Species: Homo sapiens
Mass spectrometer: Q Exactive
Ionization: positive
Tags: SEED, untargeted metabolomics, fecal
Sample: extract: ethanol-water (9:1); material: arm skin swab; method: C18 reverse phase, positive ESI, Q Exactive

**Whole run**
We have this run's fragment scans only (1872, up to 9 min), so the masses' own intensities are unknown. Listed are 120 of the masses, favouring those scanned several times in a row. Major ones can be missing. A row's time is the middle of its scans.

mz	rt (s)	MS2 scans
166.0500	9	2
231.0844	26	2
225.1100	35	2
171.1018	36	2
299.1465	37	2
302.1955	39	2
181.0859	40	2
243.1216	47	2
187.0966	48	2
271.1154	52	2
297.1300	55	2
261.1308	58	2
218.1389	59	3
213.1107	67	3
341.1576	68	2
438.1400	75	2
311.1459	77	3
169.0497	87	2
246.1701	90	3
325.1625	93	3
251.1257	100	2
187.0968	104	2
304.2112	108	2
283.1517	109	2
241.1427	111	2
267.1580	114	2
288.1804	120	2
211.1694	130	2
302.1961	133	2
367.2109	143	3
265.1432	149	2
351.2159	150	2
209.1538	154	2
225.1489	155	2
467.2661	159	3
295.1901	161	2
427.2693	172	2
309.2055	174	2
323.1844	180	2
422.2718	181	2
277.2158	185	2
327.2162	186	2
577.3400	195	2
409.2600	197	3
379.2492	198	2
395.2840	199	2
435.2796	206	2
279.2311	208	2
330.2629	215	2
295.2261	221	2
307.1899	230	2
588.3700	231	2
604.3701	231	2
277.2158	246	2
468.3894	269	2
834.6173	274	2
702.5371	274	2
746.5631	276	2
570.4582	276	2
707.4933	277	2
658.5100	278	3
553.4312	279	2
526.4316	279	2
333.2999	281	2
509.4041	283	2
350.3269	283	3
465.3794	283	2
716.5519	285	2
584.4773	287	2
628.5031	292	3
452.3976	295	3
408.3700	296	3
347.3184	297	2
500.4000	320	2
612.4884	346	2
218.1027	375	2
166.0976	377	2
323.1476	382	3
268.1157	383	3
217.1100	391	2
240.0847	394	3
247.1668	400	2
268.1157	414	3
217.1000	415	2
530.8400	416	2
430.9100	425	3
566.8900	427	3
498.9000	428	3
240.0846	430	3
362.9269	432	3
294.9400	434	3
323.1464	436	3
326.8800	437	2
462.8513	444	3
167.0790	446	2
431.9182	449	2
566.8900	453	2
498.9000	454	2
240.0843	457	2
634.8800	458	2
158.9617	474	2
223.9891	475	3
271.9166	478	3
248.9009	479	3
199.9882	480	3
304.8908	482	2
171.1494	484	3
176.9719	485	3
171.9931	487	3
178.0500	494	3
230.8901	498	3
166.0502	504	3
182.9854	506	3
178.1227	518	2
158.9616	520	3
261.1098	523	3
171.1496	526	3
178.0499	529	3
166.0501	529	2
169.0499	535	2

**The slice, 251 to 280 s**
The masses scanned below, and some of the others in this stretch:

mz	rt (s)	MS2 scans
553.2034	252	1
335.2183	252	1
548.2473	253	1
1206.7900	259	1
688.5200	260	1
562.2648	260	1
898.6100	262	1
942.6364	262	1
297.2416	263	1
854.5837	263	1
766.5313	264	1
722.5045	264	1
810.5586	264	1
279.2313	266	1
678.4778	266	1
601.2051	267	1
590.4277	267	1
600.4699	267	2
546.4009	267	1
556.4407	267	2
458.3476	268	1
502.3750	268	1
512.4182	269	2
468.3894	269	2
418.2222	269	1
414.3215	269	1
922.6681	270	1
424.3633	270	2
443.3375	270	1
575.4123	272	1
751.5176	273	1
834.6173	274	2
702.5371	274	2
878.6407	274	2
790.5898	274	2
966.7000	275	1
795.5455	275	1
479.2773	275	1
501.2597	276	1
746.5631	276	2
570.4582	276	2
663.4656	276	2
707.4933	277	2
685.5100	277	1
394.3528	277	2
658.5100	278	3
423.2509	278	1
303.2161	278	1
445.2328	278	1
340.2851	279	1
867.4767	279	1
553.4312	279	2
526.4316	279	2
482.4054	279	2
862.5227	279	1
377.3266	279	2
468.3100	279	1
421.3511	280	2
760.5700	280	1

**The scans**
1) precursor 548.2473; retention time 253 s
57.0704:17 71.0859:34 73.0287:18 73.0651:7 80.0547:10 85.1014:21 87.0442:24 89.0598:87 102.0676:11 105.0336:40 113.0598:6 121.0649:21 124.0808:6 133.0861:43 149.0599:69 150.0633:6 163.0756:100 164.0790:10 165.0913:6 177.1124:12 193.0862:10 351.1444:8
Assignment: C28H38NO10+; most likely C28H34O10 as [M+NH4]+. No structure assigned. Likely class: Benzene and substituted derivatives. This scan alone may not settle the call.
Assigned peaks: 57.0704: C4H9+; 71.0859: C5H11+; 73.0287: C3H5O2+; 73.0651: C4H9O+; 85.1014: C6H13+; 87.0442: C4H7O2+; 89.0598: C4H9O2+; 105.0336: C7H5O+; 113.0598: C6H9O2+; 121.0649: C8H9O+; 133.0861: C6H13O3+; 149.0599: C9H9O2+; 163.0756: C10H11O2+; 165.0913: C10H13O2+; 177.1124: C8H17O4+; 193.0862: C11H13O3+; 351.1444: C18H23O7+

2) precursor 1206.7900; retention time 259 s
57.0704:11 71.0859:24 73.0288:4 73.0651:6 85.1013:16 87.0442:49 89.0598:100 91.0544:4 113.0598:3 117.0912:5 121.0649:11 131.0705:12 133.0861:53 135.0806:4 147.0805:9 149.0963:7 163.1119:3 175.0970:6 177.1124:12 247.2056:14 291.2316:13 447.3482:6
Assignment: Likely CCCCCCCCCc1ccc(OCCOCCOCCOCCOCCOCCOCCOCCOCCOCCOCCOCCOCCOCCOCCOCCOCCOCCOCCOCCOCCOCCO)cc1 (C59H112O23, [M+NH4]+).
Candidates for C59H112O23 [M+NH4]+, with the chance of each: CCCCCCCCCc1ccc(OCCOCCOCCOCCOCCOCCOCCOCCOCCOCCOCCOCCOCCOCCOCCOCCOCCOCCOCCOCCOCCOCCO)cc1: 70%; none of these: 30%
Assigned peaks: 57.0704: C4H9+ from *CCCC; 71.0859: C5H11+ from *CCCCC; 73.0288: C3H5O2+; 73.0651: C4H9O+; 85.1013: C6H13+ from *CCCCCC; 87.0442: C4H7O2+; 89.0598: C4H9O2+ from *CCOCCO; 117.0912: C6H13O2+; 121.0649: C8H9O+; 131.0705: C6H11O3+; 133.0861: C6H13O3+ from *CCOCCOCCO; 135.0806: C9H11O+; 147.0805: C10H11O+; 149.0963: C10H13O+; 175.0970: C8H15O4+; 177.1124: C8H17O4+ from *CCOCCOCCOCCO; 247.2056: C17H27O+ from *CCOc1ccc(CCCCCCCCC)cc1; 291.2316: C19H31O2+ from *CCOCCOc1ccc(CCCCCCCCC)cc1; 447.3482: C28H47O4+

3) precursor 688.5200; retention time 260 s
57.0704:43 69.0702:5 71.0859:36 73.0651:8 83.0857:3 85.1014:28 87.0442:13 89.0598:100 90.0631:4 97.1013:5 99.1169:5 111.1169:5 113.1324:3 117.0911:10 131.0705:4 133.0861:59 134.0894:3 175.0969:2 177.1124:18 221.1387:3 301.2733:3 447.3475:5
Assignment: Tentatively CCCCCCCCCCCCOCCOCCOCCOCCOCCOCCOCCOCCOCCOCCOCCO or a related isomer (C34H70O12, [M+NH4]+). Likely class: Organooxygen compounds.
Assigned peaks: 57.0704: C4H9+; 69.0702: C5H9+; 71.0859: C5H11+; 73.0651: C4H9O+; 85.1014: C6H13+; 87.0442: C4H7O2+; 89.0598: C4H9O2+; 97.1013: C7H13+; 99.1169: C7H15+; 111.1169: C8H15+; 117.0911: C6H13O2+; 133.0861: C6H13O3+; 177.1124: C8H17O4+

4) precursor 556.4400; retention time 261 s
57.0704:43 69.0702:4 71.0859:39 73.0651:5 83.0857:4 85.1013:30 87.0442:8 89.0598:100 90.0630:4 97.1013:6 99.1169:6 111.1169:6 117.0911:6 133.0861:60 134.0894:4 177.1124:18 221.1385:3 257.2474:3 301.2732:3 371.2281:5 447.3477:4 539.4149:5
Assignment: Likely Octaethylene glycol monododecyl ether, CCCCCCCCCCCCOCCOCCOCCOCCOCCOCCOCCOCCO or a close isomer (C28H58O9, [M+NH4]+). Likely class: Organooxygen compounds.
Assigned peaks: 57.0704: C4H9+; 69.0702: C5H9+; 71.0859: C5H11+; 73.0651: C4H9O+; 83.0857: C6H11+; 85.1013: C6H13+; 87.0442: C4H7O2+; 89.0598: C4H9O2+; 97.1013: C7H13+; 99.1169: C7H15+; 111.1169: C8H15+; 117.0911: C6H13O2+; 133.0861: C6H13O3+; 177.1124: C8H17O4+; 371.2281: C16H35O9+; 539.4149: C28H59O9+ (NH3 lost)

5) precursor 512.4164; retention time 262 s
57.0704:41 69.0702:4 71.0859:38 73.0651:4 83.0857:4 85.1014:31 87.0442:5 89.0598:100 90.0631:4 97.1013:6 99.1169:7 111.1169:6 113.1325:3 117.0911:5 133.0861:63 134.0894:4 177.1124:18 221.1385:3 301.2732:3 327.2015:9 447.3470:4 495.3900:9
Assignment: Tentatively Dodecylheptaglycol, CCCCCCCCCCCCOCCOCCOCCOCCOCCOCCOCCO or a related isomer (C26H54O8, [M+NH4]+). Likely class: Organooxygen compounds.
Assigned peaks: 57.0704: C4H9+; 69.0702: C5H9+; 71.0859: C5H11+; 73.0651: C4H9O+; 85.1014: C6H13+; 87.0442: C4H7O2+; 89.0598: C4H9O2+; 97.1013: C7H13+; 99.1169: C7H15+; 111.1169: C8H15+; 117.0911: C6H13O2+; 133.0861: C6H13O3+; 177.1124: C8H17O4+; 327.2015: C14H31O8+; 495.3900: C26H55O8+ (NH3 lost)

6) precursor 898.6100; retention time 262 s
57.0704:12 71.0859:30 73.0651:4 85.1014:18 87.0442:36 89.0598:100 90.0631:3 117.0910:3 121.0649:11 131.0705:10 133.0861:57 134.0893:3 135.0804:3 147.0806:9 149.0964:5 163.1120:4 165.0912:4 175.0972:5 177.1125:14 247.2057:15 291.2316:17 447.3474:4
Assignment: Tentatively CCCCCCCCCc1ccc(OCCOCCOCCOCCOCCOCCOCCOCCOCCOCCOCCOCCOCCOCCOCCO)cc1 or a related isomer (C45H84O16, [M+NH4]+).
Candidates for C45H84O16 [M+NH4]+, with the chance of each: CCCCCCCCCc1ccc(OCCOCCOCCOCCOCCOCCOCCOCCOCCOCCOCCOCCOCCOCCOCCO)cc1: 39%; CCC(C)CCC(CC)c1ccc(OCCOCCOCCOCCOCCOCCOCCOCCOCCOCCOCCOCCOCCOCCOCCO)cc1: 4%; none of these: 57%
Assigned peaks: 57.0704: C4H9+; 71.0859: C5H11+; 73.0651: C4H9O+; 85.1014: C6H13+; 87.0442: C4H7O2+; 89.0598: C4H9O2+; 121.0649: C8H9O+; 131.0705: C6H11O3+; 133.0861: C6H13O3+; 147.0806: C10H11O+; 149.0964: C10H13O+; 165.0912: C10H13O2+; 175.0972: C8H15O4+; 177.1125: C8H17O4+; 247.2057: C17H27O+; 291.2316: C19H31O2+; 447.3474: C28H47O4+

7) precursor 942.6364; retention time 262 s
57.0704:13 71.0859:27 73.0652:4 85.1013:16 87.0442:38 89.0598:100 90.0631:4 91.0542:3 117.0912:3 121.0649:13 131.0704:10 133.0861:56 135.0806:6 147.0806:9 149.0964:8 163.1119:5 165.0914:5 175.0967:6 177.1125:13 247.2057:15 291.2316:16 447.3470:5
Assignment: Tentatively CCCCCCCCCc1ccc(OCCOCCOCCOCCOCCOCCOCCOCCOCCOCCOCCOCCOCCOCCOCCOCCO)cc1 or a related isomer (C47H88O17, [M+NH4]+).
Candidates for C47H88O17 [M+NH4]+, with the chance of each: CCCCCCCCCc1ccc(OCCOCCOCCOCCOCCOCCOCCOCCOCCOCCOCCOCCOCCOCCOCCOCCO)cc1: 37%; CCCCCCC(C)(C)c1ccc(OCCOCCOCCOCCOCCOCCOCCOCCOCCOCCOCCOCCOCCOCCOCCOCCO)cc1: 7%; CCCCCC(C)(CC)c1ccc(OCCOCCOCCOCCOCCOCCOCCOCCOCCOCCOCCOCCOCCOCCOCCOCCO)cc1: 6%; CCCC(C)(CC(C)C)c1ccc(OCCOCCOCCOCCOCCOCCOCCOCCOCCOCCOCCOCCOCCOCCOCCOCCO)cc1: 6%; none of these: 44%
Assigned peaks: 57.0704: C4H9+; 71.0859: C5H11+; 73.0652: C4H9O+; 85.1013: C6H13+; 87.0442: C4H7O2+; 89.0598: C4H9O2+; 121.0649: C8H9O+; 131.0704: C6H11O3+; 133.0861: C6H13O3+; 135.0806: C9H11O+; 147.0806: C10H11O+; 149.0964: C10H13O+; 163.1119: C11H15O+; 165.0914: C10H13O2+; 175.0967: C8H15O4+; 177.1125: C8H17O4+; 247.2057: C17H27O+; 291.2316: C19H31O2+; 447.3470: C28H47O4+

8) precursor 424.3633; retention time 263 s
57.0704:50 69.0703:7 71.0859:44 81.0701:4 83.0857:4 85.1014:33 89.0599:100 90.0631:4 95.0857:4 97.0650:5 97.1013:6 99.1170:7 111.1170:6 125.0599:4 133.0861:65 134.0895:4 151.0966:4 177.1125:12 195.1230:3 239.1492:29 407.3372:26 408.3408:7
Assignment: Tentatively Laureth-5, CCCCCCCCCCCCOCCOCCOCCOCCOCCO or a related isomer (C22H46O6, [M+NH4]+). Likely class: Organooxygen compounds.
Assigned peaks: 57.0704: C4H9+; 69.0703: C5H9+; 71.0859: C5H11+; 81.0701: C6H9+; 85.1014: C6H13+; 97.0650: C6H9O+; 97.1013: C7H13+; 99.1170: C7H15+; 111.1170: C8H15+; 125.0599: C7H9O2+; 151.0966: C6H15O4+; 239.1492: C10H23O6+; 407.3372: C22H47O6+ (NH3 lost)

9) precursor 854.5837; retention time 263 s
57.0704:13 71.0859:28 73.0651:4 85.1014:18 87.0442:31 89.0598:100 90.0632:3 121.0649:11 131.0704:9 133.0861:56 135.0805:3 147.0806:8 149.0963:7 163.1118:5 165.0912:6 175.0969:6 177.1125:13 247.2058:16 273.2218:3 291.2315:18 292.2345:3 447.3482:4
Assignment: Tentatively CCCCCCCCCc1ccc(OCCOCCOCCOCCOCCOCCOCCOCCOCCOCCOCCOCCOCCOCCO)cc1 or a related isomer (C43H80O15, [M+NH4]+). Likely class: Phenol ethers.
Candidates for C43H80O15 [M+NH4]+, with the chance of each: CCCCCCCCCc1ccc(OCCOCCOCCOCCOCCOCCOCCOCCOCCOCCOCCOCCOCCOCCO)cc1: 33%; CCC(C)CCC(CC)c1ccc(OCCOCCOCCOCCOCCOCCOCCOCCOCCOCCOCCOCCOCCOCCO)cc1: 6%; CCCCCCC(C)(C)c1ccc(OCCOCCOCCOCCOCCOCCOCCOCCOCCOCCOCCOCCOCCOCCO)cc1: 4%; none of these: 57%
Assigned peaks: 57.0704: C4H9+; 71.0859: C5H11+; 85.1014: C6H13+; 87.0442: C4H7O2+; 89.0598: C4H9O2+; 121.0649: C8H9O+; 131.0704: C6H11O3+; 133.0861: C6H13O3+; 147.0806: C10H11O+; 149.0963: C10H13O+; 163.1118: C11H15O+; 165.0912: C10H13O2+; 175.0969: C8H15O4+; 177.1125: C8H17O4+; 247.2058: C17H27O+; 291.2315: C19H31O2+; 447.3482: C28H47O4+

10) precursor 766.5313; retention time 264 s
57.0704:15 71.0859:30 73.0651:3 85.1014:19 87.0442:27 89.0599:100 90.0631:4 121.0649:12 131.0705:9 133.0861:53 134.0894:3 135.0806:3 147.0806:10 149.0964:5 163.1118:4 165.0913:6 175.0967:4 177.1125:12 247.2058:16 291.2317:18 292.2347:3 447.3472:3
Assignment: Tentatively CCCCCCCCCc1ccc(OCCOCCOCCOCCOCCOCCOCCOCCOCCOCCOCCOCCO)cc1 or a related isomer (C39H72O13, [M+NH4]+).
Candidates for C39H72O13 [M+NH4]+, with the chance of each: CCCCCCCCCc1ccc(OCCOCCOCCOCCOCCOCCOCCOCCOCCOCCOCCOCCO)cc1: 33%; CCCCCCC(C)(C)c1ccc(OCCOCCOCCOCCOCCOCCOCCOCCOCCOCCOCCOCCO)cc1: 4%; none of these: 63%
Assigned peaks: 57.0704: C4H9+; 71.0859: C5H11+; 85.1014: C6H13+; 87.0442: C4H7O2+; 89.0599: C4H9O2+; 121.0649: C8H9O+; 131.0705: C6H11O3+; 133.0861: C6H13O3+; 147.0806: C10H11O+; 149.0964: C10H13O+; 165.0913: C10H13O2+; 177.1125: C8H17O4+; 247.2058: C17H27O+; 291.2317: C19H31O2+

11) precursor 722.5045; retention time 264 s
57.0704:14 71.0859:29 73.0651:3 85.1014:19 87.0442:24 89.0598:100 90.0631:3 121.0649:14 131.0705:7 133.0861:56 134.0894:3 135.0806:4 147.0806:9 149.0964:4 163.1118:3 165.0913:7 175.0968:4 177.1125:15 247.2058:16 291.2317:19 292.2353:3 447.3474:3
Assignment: Tentatively CCCCCCCCCc1ccc(OCCOCCOCCOCCOCCOCCOCCOCCOCCOCCOCCO)cc1 or a related isomer (C37H68O12, [M+NH4]+). Likely class: Phenol ethers.
Candidates for C37H68O12 [M+NH4]+, with the chance of each: CCCCCCCCCc1ccc(OCCOCCOCCOCCOCCOCCOCCOCCOCCOCCOCCO)cc1: 37%; CCCCCCC(C)(C)c1ccc(OCCOCCOCCOCCOCCOCCOCCOCCOCCOCCOCCO)cc1: 11%; CCC(C)CCC(CC)c1ccc(OCCOCCOCCOCCOCCOCCOCCOCCOCCOCCOCCO)cc1: 6%; none of these: 46%
Assigned peaks: 57.0704: C4H9+; 71.0859: C5H11+; 85.1014: C6H13+; 87.0442: C4H7O2+; 89.0598: C4H9O2+; 121.0649: C8H9O+; 131.0705: C6H11O3+; 133.0861: C6H13O3+; 147.0806: C10H11O+; 149.0964: C10H13O+; 165.0913: C10H13O2+; 175.0968: C8H15O4+; 177.1125: C8H17O4+; 247.2058: C17H27O+; 291.2317: C19H31O2+

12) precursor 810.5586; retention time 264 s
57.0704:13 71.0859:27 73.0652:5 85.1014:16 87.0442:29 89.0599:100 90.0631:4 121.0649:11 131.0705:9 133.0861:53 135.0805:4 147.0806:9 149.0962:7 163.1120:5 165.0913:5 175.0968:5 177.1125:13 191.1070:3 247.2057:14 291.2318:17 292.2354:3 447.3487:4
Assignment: Tentatively CCCCCCCCCc1ccc(OCCOCCOCCOCCOCCOCCOCCOCCOCCOCCOCCOCCOCCO)cc1 or a related isomer (C41H76O14, [M+NH4]+).
Candidates for C41H76O14 [M+NH4]+, with the chance of each: CCCCCCCCCc1ccc(OCCOCCOCCOCCOCCOCCOCCOCCOCCOCCOCCOCCOCCO)cc1: 23%; CCCCCCC(C)(C)c1ccc(OCCOCCOCCOCCOCCOCCOCCOCCOCCOCCOCCOCCOCCO)cc1: 5%; CCC(C)CCC(CC)c1ccc(OCCOCCOCCOCCOCCOCCOCCOCCOCCOCCOCCOCCOCCO)cc1: 5%; CCCCCC(C)(CC)c1ccc(OCCOCCOCCOCCOCCOCCOCCOCCOCCOCCOCCOCCOCCO)cc1: 3%; none of these: 64%
Assigned peaks: 57.0704: C4H9+; 71.0859: C5H11+; 73.0652: C4H9O+; 85.1014: C6H13+; 87.0442: C4H7O2+; 89.0599: C4H9O2+; 121.0649: C8H9O+; 131.0705: C6H11O3+; 133.0861: C6H13O3+; 147.0806: C10H11O+; 149.0962: C10H13O+; 163.1120: C11H15O+; 165.0913: C10H13O2+; 175.0968: C8H15O4+; 177.1125: C8H17O4+; 247.2057: C17H27O+; 291.2318: C19H31O2+

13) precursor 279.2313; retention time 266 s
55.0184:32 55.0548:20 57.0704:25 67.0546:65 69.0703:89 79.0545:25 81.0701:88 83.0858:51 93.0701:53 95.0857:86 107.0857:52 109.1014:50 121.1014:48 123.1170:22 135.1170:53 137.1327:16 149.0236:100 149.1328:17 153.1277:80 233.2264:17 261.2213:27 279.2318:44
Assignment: Ion formula C18H31O2+; adduct and structure open. Likely class: Fatty Acyls.
Assigned peaks: 55.0184: C3H3O+; 55.0548: C4H7+; 57.0704: C4H9+; 67.0546: C5H7+; 69.0703: C5H9+; 79.0545: C6H7+; 81.0701: C6H9+; 83.0858: C6H11+; 93.0701: C7H9+; 95.0857: C7H11+; 107.0857: C8H11+; 109.1014: C8H13+; 123.1170: C9H15+; 135.1170: C10H15+; 137.1327: C10H17+; 149.1328: C11H17+; 153.1277: C10H17O+; 233.2264: C17H29+ (CH2O2 lost); 261.2213: C18H29O+ (H2O lost); 279.2318: C18H31O2+ precursor

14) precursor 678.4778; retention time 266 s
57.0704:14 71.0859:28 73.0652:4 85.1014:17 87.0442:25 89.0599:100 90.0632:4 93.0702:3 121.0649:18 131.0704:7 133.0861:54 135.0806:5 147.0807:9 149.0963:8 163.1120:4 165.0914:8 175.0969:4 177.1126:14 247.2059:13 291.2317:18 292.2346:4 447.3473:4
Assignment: Tentatively CCCCCCCCCc1ccc(OCCOCCOCCOCCOCCOCCOCCOCCOCCOCCO)cc1 or a related isomer (C35H64O11, [M+NH4]+).
Candidates for C35H64O11 [M+NH4]+, with the chance of each: CCCCCCCCCc1ccc(OCCOCCOCCOCCOCCOCCOCCOCCOCCOCCO)cc1: 17%; CCCCCCC(C)(C)c1ccc(OCCOCCOCCOCCOCCOCCOCCOCCOCCOCCO)cc1: 14%; CC(C)CC(C)CC(C)c1ccc(OCCOCCOCCOCCOCCOCCOCCOCCOCCOCCO)cc1: 6%; none of these: 63%
Assigned peaks: 57.0704: C4H9+; 71.0859: C5H11+; 85.1014: C6H13+; 87.0442: C4H7O2+; 89.0599: C4H9O2+; 121.0649: C8H9O+; 131.0704: C6H11O3+; 133.0861: C6H13O3+; 135.0806: C9H11O+; 147.0807: C10H11O+; 149.0963: C10H13O+; 165.0914: C10H13O2+; 177.1126: C8H17O4+; 247.2059: C17H27O+; 291.2317: C19H31O2+

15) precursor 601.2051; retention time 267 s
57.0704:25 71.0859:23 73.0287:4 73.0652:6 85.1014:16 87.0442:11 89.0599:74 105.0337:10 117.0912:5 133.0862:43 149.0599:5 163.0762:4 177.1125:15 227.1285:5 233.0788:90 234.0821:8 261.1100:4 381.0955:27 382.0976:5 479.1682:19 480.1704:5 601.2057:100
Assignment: C32H34NaO10+; most likely C32H34O10 as [M+Na]+. No structure assigned. This ion alone may not settle the call.
Assigned peaks: 57.0704: C4H9+; 71.0859: C5H11+; 73.0287: C3H5O2+; 73.0652: C4H9O+; 85.1014: C6H13+; 87.0442: C4H7O2+; 89.0599: C4H9O2+; 105.0337: C7H5O+; 117.0912: C6H13O2+; 133.0862: C6H13O3+; 149.0599: C9H9O2+; 163.0762: C10H11O2+; 177.1125: C8H17O4+; 227.1285: C12H19O4+; 233.0788: C11H14NaO4+; 261.1100: C13H18NaO4+; 601.2057: C32H34NaO10+ precursor

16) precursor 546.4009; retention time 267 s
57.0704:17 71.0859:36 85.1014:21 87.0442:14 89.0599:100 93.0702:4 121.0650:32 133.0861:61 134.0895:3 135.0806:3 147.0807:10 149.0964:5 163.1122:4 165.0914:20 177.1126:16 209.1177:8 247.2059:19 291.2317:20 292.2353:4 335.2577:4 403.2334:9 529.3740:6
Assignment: Tentatively CCCCCCCCCc1ccc(OCCOCCOCCOCCOCCOCCOCCO)cc1 or a related isomer (C29H52O8, [M+NH4]+). Likely class: Benzene and substituted derivatives.
Candidates for C29H52O8 [M+NH4]+, with the chance of each: CCCCCCCCCc1ccc(OCCOCCOCCOCCOCCOCCOCCO)cc1: 22%; CCCCCCC(C)(C)c1ccc(OCCOCCOCCOCCOCCOCCOCCO)cc1: 18%; none of these: 60%
Assigned peaks: 57.0704: C4H9+; 71.0859: C5H11+; 85.1014: C6H13+; 87.0442: C4H7O2+; 93.0702: C7H9+; 121.0650: C8H9O+; 147.0807: C10H11O+; 149.0964: C10H13O+; 165.0914: C10H13O2+; 209.1177: C12H17O3+; 247.2059: C17H27O+; 291.2317: C19H31O2+; 403.2334: C20H35O8+; 529.3740: C29H53O8+ (NH3 lost)

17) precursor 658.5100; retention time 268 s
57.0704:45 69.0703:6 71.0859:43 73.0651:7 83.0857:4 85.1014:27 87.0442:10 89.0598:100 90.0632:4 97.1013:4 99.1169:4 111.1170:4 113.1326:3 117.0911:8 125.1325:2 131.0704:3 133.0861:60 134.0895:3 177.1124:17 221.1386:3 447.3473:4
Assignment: Tentatively C13-Alcohol-10-ethoxylate, CCCCCCCCCCCCCOCCOCCOCCOCCOCCOCCOCCOCCOCCOCCO or a related isomer (C33H68O11, [M+NH4]+). Likely class: Organooxygen compounds.
Candidates for C33H68O11 [M+NH4]+, with the chance of each: C13-Alcohol-10-ethoxylate, CCCCCCCCCCCCCOCCOCCOCCOCCOCCOCCOCCOCCOCCOCCO: 38%; CC(C)CCCCCCCCCCOCCOCCOCCOCCOCCOCCOCCOCCOCCOCCO: 4%; none of these: 58%
Assigned peaks: 57.0704: C4H9+; 69.0703: C5H9+; 71.0859: C5H11+; 73.0651: C4H9O+; 83.0857: C6H11+; 85.1014: C6H13+; 87.0442: C4H7O2+; 89.0598: C4H9O2+; 97.1013: C7H13+; 99.1169: C7H15+; 111.1170: C8H15+; 117.0911: C6H13O2+; 133.0861: C6H13O3+; 177.1124: C8H17O4+

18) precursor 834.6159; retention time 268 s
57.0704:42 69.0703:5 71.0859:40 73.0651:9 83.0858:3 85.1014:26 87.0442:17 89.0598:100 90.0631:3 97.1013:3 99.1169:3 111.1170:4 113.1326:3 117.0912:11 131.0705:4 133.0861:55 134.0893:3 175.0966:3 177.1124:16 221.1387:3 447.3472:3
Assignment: C41H88NO15+; most likely C41H84O15 as [M+NH4]+. No structure assigned. Likely class: Organooxygen compounds.
Candidates for C41H84O15 [M+NH4]+, with the chance of each: CCCCCCCCCCCCCOCCOCCOCCOCCOCCOCCOCCOCCOCCOCCOCCOCCOCCOCCO: 28%; CC(C)CCCCCCCCCCOCCOCCOCCOCCOCCOCCOCCOCCOCCOCCOCCOCCOCCOCCO: 6%; none of these: 66%
Assigned peaks: 57.0704: C4H9+; 69.0703: C5H9+; 71.0859: C5H11+; 73.0651: C4H9O+; 85.1014: C6H13+; 87.0442: C4H7O2+; 89.0598: C4H9O2+; 117.0912: C6H13O2+; 131.0705: C6H11O3+; 133.0861: C6H13O3+; 177.1124: C8H17O4+

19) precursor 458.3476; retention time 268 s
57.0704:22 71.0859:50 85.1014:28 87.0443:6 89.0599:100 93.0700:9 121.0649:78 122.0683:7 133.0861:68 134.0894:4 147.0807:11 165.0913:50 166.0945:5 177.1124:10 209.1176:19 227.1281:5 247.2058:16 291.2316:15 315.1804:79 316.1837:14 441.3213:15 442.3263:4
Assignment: C25H48NO6+; most likely C25H44O6 as [M+NH4]+. No structure assigned. Likely class: Benzene and substituted derivatives.
Candidates for C25H44O6 [M+NH4]+, with the chance of each: CCCCCCC(C)(C)c1ccc(OCCOCCOCCOCCOCCO)cc1: 28%; CCCCCCCCCc1ccc(OCCOCCOCCOCCOCCO)cc1: 14%; none of these: 58%
Assigned peaks: 57.0704: C4H9+; 71.0859: C5H11+; 85.1014: C6H13+; 87.0443: C4H7O2+; 93.0700: C7H9+; 121.0649: C8H9O+; 147.0807: C10H11O+; 165.0913: C10H13O2+; 209.1176: C12H17O3+; 227.1281: C12H19O4+; 247.2058: C17H27O+; 315.1804: C16H27O6+; 441.3213: C25H45O6+ (NH3 lost)

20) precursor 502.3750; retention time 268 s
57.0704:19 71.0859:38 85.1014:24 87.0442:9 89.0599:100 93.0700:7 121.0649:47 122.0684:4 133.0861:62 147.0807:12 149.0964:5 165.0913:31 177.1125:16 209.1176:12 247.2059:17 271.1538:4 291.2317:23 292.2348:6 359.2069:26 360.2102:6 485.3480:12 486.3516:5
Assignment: C27H52NO7+; most likely C27H48O7 as [M+NH4]+. No structure assigned. Likely class: Benzene and substituted derivatives.
Candidates for C27H48O7 [M+NH4]+, with the chance of each: CCCCCCC(C)(C)c1ccc(OCCOCCOCCOCCOCCOCCO)cc1: 21%; CCCCCCCCCc1ccc(OCCOCCOCCOCCOCCOCCO)cc1: 14%; none of these: 65%
Assigned peaks: 57.0704: C4H9+; 71.0859: C5H11+; 85.1014: C6H13+; 87.0442: C4H7O2+; 93.0700: C7H9+; 121.0649: C8H9O+; 147.0807: C10H11O+; 149.0964: C10H13O+; 165.0913: C10H13O2+; 209.1176: C12H17O3+; 247.2059: C17H27O+; 271.1538: C14H23O5+; 359.2069: C18H31O7+; 485.3480: C27H49O7+ (NH3 lost)

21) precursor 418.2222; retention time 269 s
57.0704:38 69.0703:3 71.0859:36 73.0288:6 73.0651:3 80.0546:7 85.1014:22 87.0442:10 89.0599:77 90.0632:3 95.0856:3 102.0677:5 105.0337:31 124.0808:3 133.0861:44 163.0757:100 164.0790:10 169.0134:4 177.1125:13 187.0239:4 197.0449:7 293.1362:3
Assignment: Tentative composition C23H32NO6+.
Candidates for C23H28O6 [M+NH4]+, with the chance of each: 2-[2-(2-benzoyloxypropoxy)propoxy]propyl benzoate, CC(COC(=O)c1ccccc1)OCC(C)OCC(C)OC(=O)c1ccccc1: 12%; 3-[3-(3-benzoyloxypropoxy)propoxy]propyl benzoate, O=C(OCCCOCCCOCCCOC(=O)c1ccccc1)c1ccccc1: 4%; none of these: 84%
Assigned peaks: 57.0704: C4H9+; 71.0859: C5H11+; 73.0288: C3H5O2+; 85.1014: C6H13+; 87.0442: C4H7O2+; 105.0337: C7H5O+; 163.0757: C10H11O2+; 169.0134: C7H5O5+; 187.0239: C7H7O6+; 197.0449: C9H9O5+

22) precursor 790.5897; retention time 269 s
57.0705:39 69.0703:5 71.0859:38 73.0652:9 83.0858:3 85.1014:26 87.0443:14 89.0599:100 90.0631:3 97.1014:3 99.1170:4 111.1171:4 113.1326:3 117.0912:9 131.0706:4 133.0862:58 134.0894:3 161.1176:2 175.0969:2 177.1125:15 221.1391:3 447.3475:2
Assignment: C39H84NO14+; most likely C39H80O14 as [M+NH4]+. No structure assigned. Likely class: Organooxygen compounds.
Candidates for C39H80O14 [M+NH4]+, with the chance of each: CCCCCCCCCCCCCOCCOCCOCCOCCOCCOCCOCCOCCOCCOCCOCCOCCOCCO: 26%; CC(C)CCCCCCCCCCOCCOCCOCCOCCOCCOCCOCCOCCOCCOCCOCCOCCOCCO: 5%; none of these: 69%
Assigned peaks: 57.0705: C4H9+; 69.0703: C5H9+; 71.0859: C5H11+; 73.0652: C4H9O+; 85.1014: C6H13+; 87.0443: C4H7O2+; 89.0599: C4H9O2+; 99.1170: C7H15+; 117.0912: C6H13O2+; 131.0706: C6H11O3+; 133.0862: C6H13O3+; 177.1125: C8H17O4+

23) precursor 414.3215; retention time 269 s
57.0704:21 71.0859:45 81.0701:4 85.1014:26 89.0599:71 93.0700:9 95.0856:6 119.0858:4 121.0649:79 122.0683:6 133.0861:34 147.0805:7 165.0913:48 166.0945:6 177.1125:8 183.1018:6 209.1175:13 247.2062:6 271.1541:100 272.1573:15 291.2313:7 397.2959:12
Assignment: Tentatively nonoxynol 4, CCCCCCCCCc1ccc(OCCOCCOCCOCCO)cc1 or a related isomer (C23H40O5, [M+NH4]+).
Assigned peaks: 57.0704: C4H9+; 71.0859: C5H11+; 81.0701: C6H9+; 85.1014: C6H13+; 93.0700: C7H9+; 95.0856: C7H11+; 119.0858: C9H11+; 121.0649: C8H9O+; 147.0805: C10H11O+; 165.0913: C10H13O2+; 183.1018: C10H15O3+; 209.1175: C12H17O3+; 271.1541: C14H23O5+; 397.2959: C23H41O5+ (NH3 lost)

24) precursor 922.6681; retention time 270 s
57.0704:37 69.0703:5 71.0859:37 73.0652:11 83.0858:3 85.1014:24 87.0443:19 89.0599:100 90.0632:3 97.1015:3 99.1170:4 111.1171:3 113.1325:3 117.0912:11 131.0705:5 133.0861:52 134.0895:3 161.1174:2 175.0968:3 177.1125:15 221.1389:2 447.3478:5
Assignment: Tentatively CCCCCCCCCCCCCOCCOCCOCCOCCOCCOCCOCCOCCOCCOCCOCCOCCOCCOCCOCCOCCO or a related isomer (C45H92O17, [M+NH4]+).
Candidates for C45H92O17 [M+NH4]+, with the chance of each: CCCCCCCCCCCCCOCCOCCOCCOCCOCCOCCOCCOCCOCCOCCOCCOCCOCCOCCOCCOCCO: 33%; CC(C)CCCCCCCCCCOCCOCCOCCOCCOCCOCCOCCOCCOCCOCCOCCOCCOCCOCCOCCOCCO: 9%; none of these: 58%
Assigned peaks: 57.0704: C4H9+; 69.0703: C5H9+; 71.0859: C5H11+; 73.0652: C4H9O+; 85.1014: C6H13+; 87.0443: C4H7O2+; 89.0599: C4H9O2+; 117.0912: C6H13O2+; 131.0705: C6H11O3+; 133.0861: C6H13O3+; 177.1125: C8H17O4+; 447.3478: C28H47O4+

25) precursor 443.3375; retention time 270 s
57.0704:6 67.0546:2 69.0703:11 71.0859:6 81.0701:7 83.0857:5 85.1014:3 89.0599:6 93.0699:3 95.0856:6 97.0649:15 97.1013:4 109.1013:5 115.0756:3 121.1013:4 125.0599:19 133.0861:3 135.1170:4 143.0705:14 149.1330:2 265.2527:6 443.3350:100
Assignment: Tentative composition C23H48NaO6+. This ion alone may not settle the call.
Assigned peaks: 57.0704: C4H9+; 67.0546: C5H7+; 69.0703: C5H9+; 71.0859: C5H11+; 81.0701: C6H9+; 83.0857: C6H11+; 85.1014: C6H13+; 93.0699: C7H9+; 95.0856: C7H11+; 97.0649: C6H9O+; 97.1013: C7H13+; 109.1013: C8H13+; 115.0756: C6H11O2+; 125.0599: C7H9O2+; 135.1170: C10H15+; 143.0705: C7H11O3+; 149.1330: C11H17+; 443.3350: C23H48NaO6+ precursor

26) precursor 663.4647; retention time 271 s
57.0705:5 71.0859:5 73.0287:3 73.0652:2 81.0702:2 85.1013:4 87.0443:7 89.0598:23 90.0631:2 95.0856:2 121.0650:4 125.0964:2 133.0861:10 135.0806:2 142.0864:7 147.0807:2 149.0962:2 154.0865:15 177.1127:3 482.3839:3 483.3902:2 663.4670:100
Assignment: Appears at about the same time as scan 17, and the two masses fit one molecule, C33H68O11, as [M+NH4]+ there and [M+Na]+ here. So this ion is probably C33H68NaO11+.
Assigned peaks: 57.0705: C4H9+; 71.0859: C5H11+; 73.0287: C3H5O2+; 73.0652: C4H9O+; 81.0702: C6H9+; 85.1013: C6H13+; 87.0443: C4H7O2+; 89.0598: C4H9O2+; 95.0856: C7H11+; 121.0650: C8H9O+; 133.0861: C6H13O3+; 135.0806: C9H11O+; 147.0807: C10H11O+; 149.0962: C10H13O+; 177.1127: C8H17O4+; 663.4670: C33H68NaO11+ precursor

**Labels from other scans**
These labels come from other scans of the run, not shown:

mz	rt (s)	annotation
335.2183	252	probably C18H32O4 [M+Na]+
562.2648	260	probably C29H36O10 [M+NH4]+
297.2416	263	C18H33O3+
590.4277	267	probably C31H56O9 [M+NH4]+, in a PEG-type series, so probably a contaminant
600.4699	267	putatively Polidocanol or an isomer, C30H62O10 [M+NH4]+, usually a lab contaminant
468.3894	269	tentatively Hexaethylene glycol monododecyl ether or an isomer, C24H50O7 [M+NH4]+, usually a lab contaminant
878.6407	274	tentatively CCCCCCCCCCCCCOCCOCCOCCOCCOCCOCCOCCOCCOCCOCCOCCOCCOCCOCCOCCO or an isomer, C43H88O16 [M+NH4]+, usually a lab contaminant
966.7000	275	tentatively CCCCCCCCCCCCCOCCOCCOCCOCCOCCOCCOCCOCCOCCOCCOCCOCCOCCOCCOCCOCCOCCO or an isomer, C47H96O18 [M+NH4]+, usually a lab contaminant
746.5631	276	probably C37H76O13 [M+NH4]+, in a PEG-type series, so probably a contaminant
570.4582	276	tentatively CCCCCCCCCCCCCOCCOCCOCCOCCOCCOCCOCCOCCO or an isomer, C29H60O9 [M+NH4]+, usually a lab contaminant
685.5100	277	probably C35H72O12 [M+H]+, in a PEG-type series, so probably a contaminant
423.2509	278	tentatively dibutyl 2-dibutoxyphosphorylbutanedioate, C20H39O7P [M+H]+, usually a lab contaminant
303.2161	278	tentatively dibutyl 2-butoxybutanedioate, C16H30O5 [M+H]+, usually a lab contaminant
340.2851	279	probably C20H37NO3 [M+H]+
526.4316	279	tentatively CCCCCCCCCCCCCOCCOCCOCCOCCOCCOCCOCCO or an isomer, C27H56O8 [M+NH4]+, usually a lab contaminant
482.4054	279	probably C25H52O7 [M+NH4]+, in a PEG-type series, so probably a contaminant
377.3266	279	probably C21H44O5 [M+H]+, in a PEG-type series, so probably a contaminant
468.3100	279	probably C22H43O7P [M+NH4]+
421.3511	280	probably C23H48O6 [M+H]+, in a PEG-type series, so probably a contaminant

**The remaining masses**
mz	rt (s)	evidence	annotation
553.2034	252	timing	probably [M+Na]+ of the molecule that gives 548.2473 (C28H34O10)
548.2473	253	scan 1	probably C28H34O10 [M+NH4]+
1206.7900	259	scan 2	likely CCCCCCCCCc1ccc(OCCOCCOCCOCCOCCOCCOCCOCCOCCOCCOCCOCCOCCOCCOCCOCCOCCOCCOCCOCCOCCOCCO)cc1, C59H112O23 [M+NH4]+, usually a lab contaminant
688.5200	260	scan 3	tentatively CCCCCCCCCCCCOCCOCCOCCOCCOCCOCCOCCOCCOCCOCCOCCO or an isomer, C34H70O12 [M+NH4]+, usually a lab contaminant
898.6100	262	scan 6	tentatively CCCCCCCCCc1ccc(OCCOCCOCCOCCOCCOCCOCCOCCOCCOCCOCCOCCOCCOCCOCCO)cc1 or an isomer, C45H84O16 [M+NH4]+, usually a lab contaminant
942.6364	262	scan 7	tentatively CCCCCCCCCc1ccc(OCCOCCOCCOCCOCCOCCOCCOCCOCCOCCOCCOCCOCCOCCOCCOCCO)cc1 or an isomer, C47H88O17 [M+NH4]+, usually a lab contaminant
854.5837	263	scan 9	tentatively CCCCCCCCCc1ccc(OCCOCCOCCOCCOCCOCCOCCOCCOCCOCCOCCOCCOCCOCCO)cc1 or an isomer, C43H80O15 [M+NH4]+, usually a lab contaminant
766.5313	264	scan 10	tentatively CCCCCCCCCc1ccc(OCCOCCOCCOCCOCCOCCOCCOCCOCCOCCOCCOCCO)cc1 or an isomer, C39H72O13 [M+NH4]+, usually a lab contaminant
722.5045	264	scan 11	tentatively CCCCCCCCCc1ccc(OCCOCCOCCOCCOCCOCCOCCOCCOCCOCCOCCO)cc1 or an isomer, C37H68O12 [M+NH4]+, usually a lab contaminant
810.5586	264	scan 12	tentatively CCCCCCCCCc1ccc(OCCOCCOCCOCCOCCOCCOCCOCCOCCOCCOCCOCCOCCO)cc1 or an isomer, C41H76O14 [M+NH4]+, usually a lab contaminant
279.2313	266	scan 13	C18H31O2+
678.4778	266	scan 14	tentatively CCCCCCCCCc1ccc(OCCOCCOCCOCCOCCOCCOCCOCCOCCOCCO)cc1 or an isomer, C35H64O11 [M+NH4]+, usually a lab contaminant
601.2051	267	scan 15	probably C32H34O10 [M+Na]+
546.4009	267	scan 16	tentatively CCCCCCCCCc1ccc(OCCOCCOCCOCCOCCOCCOCCO)cc1 or an isomer, C29H52O8 [M+NH4]+, usually a lab contaminant
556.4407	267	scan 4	likely Octaethylene glycol monododecyl ether or an isomer, C28H58O9 [M+NH4]+, usually a lab contaminant
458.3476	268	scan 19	probably C25H44O6 [M+NH4]+, in a PEG-type series, so probably a contaminant
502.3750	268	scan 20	probably C27H48O7 [M+NH4]+, in a PEG-type series, so probably a contaminant
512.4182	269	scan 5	tentatively Dodecylheptaglycol or an isomer, C26H54O8 [M+NH4]+, usually a lab contaminant
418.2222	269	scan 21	tentatively C23H32NO6+
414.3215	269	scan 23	tentatively nonoxynol 4 or an isomer, C23H40O5 [M+NH4]+, usually a lab contaminant
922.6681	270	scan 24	tentatively CCCCCCCCCCCCCOCCOCCOCCOCCOCCOCCOCCOCCOCCOCCOCCOCCOCCOCCOCCOCCO or an isomer, C45H92O17 [M+NH4]+, usually a lab contaminant
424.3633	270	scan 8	tentatively Laureth-5 or an isomer, C22H46O6 [M+NH4]+, usually a lab contaminant
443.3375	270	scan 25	tentatively C23H48NaO6+
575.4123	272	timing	probably [M+Na]+ of the molecule that gives 570.4582 (tentatively CCCCCCCCCCCCCOCCOCCOCCOCCOCCOCCOCCOCCO or an isomer), usually a lab contaminant
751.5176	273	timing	probably [M+Na]+ of the molecule that gives 746.5631 (C37H76O13), in a PEG-type series, so probably a contaminant
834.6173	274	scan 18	probably C41H84O15 [M+NH4]+, in a PEG-type series, so probably a contaminant
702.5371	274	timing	probably [M+NH4]+ of the molecule that gives 685.5100 (C35H72O12), in a PEG-type series, so probably a contaminant
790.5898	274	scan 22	probably C39H80O14 [M+NH4]+, in a PEG-type series, so probably a contaminant
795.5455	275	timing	probably [M+Na]+ of the molecule that gives 790.5898 (C39H80O14), in a PEG-type series, so probably a contaminant
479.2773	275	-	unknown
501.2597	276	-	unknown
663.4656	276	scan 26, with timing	probably [M+Na]+ of the molecule that gives 658.5100 (tentatively C13-Alcohol-10-ethoxylate or an isomer), usually a lab contaminant
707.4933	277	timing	probably [M+Na]+ of the molecule that gives 685.5100 (C35H72O12), in a PEG-type series, so probably a contaminant
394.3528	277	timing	probably [M+NH4]+ of the molecule that gives 377.3266 (C21H44O5), in a PEG-type series, so probably a contaminant
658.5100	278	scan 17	tentatively C13-Alcohol-10-ethoxylate or an isomer, C33H68O11 [M+NH4]+, usually a lab contaminant
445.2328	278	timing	probably [M+Na]+ of the molecule that gives 423.2509 (tentatively dibutyl 2-dibutoxyphosphorylbutanedioate), usually a lab contaminant
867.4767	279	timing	probably [2M+Na]+ of the molecule that gives 423.2509 (tentatively dibutyl 2-dibutoxyphosphorylbutanedioate), usually a lab contaminant
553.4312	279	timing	probably [M+H]+ of the molecule that gives 570.4582 (tentatively CCCCCCCCCCCCCOCCOCCOCCOCCOCCOCCOCCOCCO or an isomer), usually a lab contaminant
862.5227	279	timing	probably [2M+NH4]+ of the molecule that gives 423.2509 (tentatively dibutyl 2-dibutoxyphosphorylbutanedioate), usually a lab contaminant
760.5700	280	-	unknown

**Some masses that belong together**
- At 253 s, 2 masses probably come from one molecule, C28H34O10: 548.2473 [M+NH4]+ and 553.2034 [M+Na]+.
- At 274 s, 2 masses probably come from one molecule, C39H80O14, in a PEG-type series, so probably a contaminant: 790.5898 [M+NH4]+ and 795.5455 [M+Na]+.
- At 276 s, 2 masses probably come from one molecule, C37H76O13, in a PEG-type series, so probably a contaminant: 746.5631 [M+NH4]+ and 751.5176 [M+Na]+.
- At 276 s, 3 masses probably come from one molecule, tentatively CCCCCCCCCCCCCOCCOCCOCCOCCOCCOCCOCCOCCO or an isomer (C29H60O9), usually a lab contaminant: 570.4582 [M+NH4]+, 553.4312 [M+H]+ and 575.4123 [M+Na]+.
- At 277 s, 3 masses probably come from one molecule, C35H72O12, in a PEG-type series, so probably a contaminant: 685.5100 [M+H]+, 707.4933 [M+Na]+ and 702.5371 [M+NH4]+.
- At 278 s, 2 masses probably come from one molecule, tentatively C13-Alcohol-10-ethoxylate or an isomer (C33H68O11), usually a lab contaminant: 658.5100 [M+NH4]+ and 663.4656 [M+Na]+.
- At 278 s, 4 masses probably come from one molecule, tentatively dibutyl 2-dibutoxyphosphorylbutanedioate (C20H39O7P), usually a lab contaminant: 423.2509 [M+H]+, 445.2328 [M+Na]+, 867.4767 [2M+Na]+ and 862.5227 [2M+NH4]+.
- At 279 s, 2 masses probably come from one molecule, C21H44O5, in a PEG-type series, so probably a contaminant: 377.3266 [M+H]+ and 394.3528 [M+NH4]+.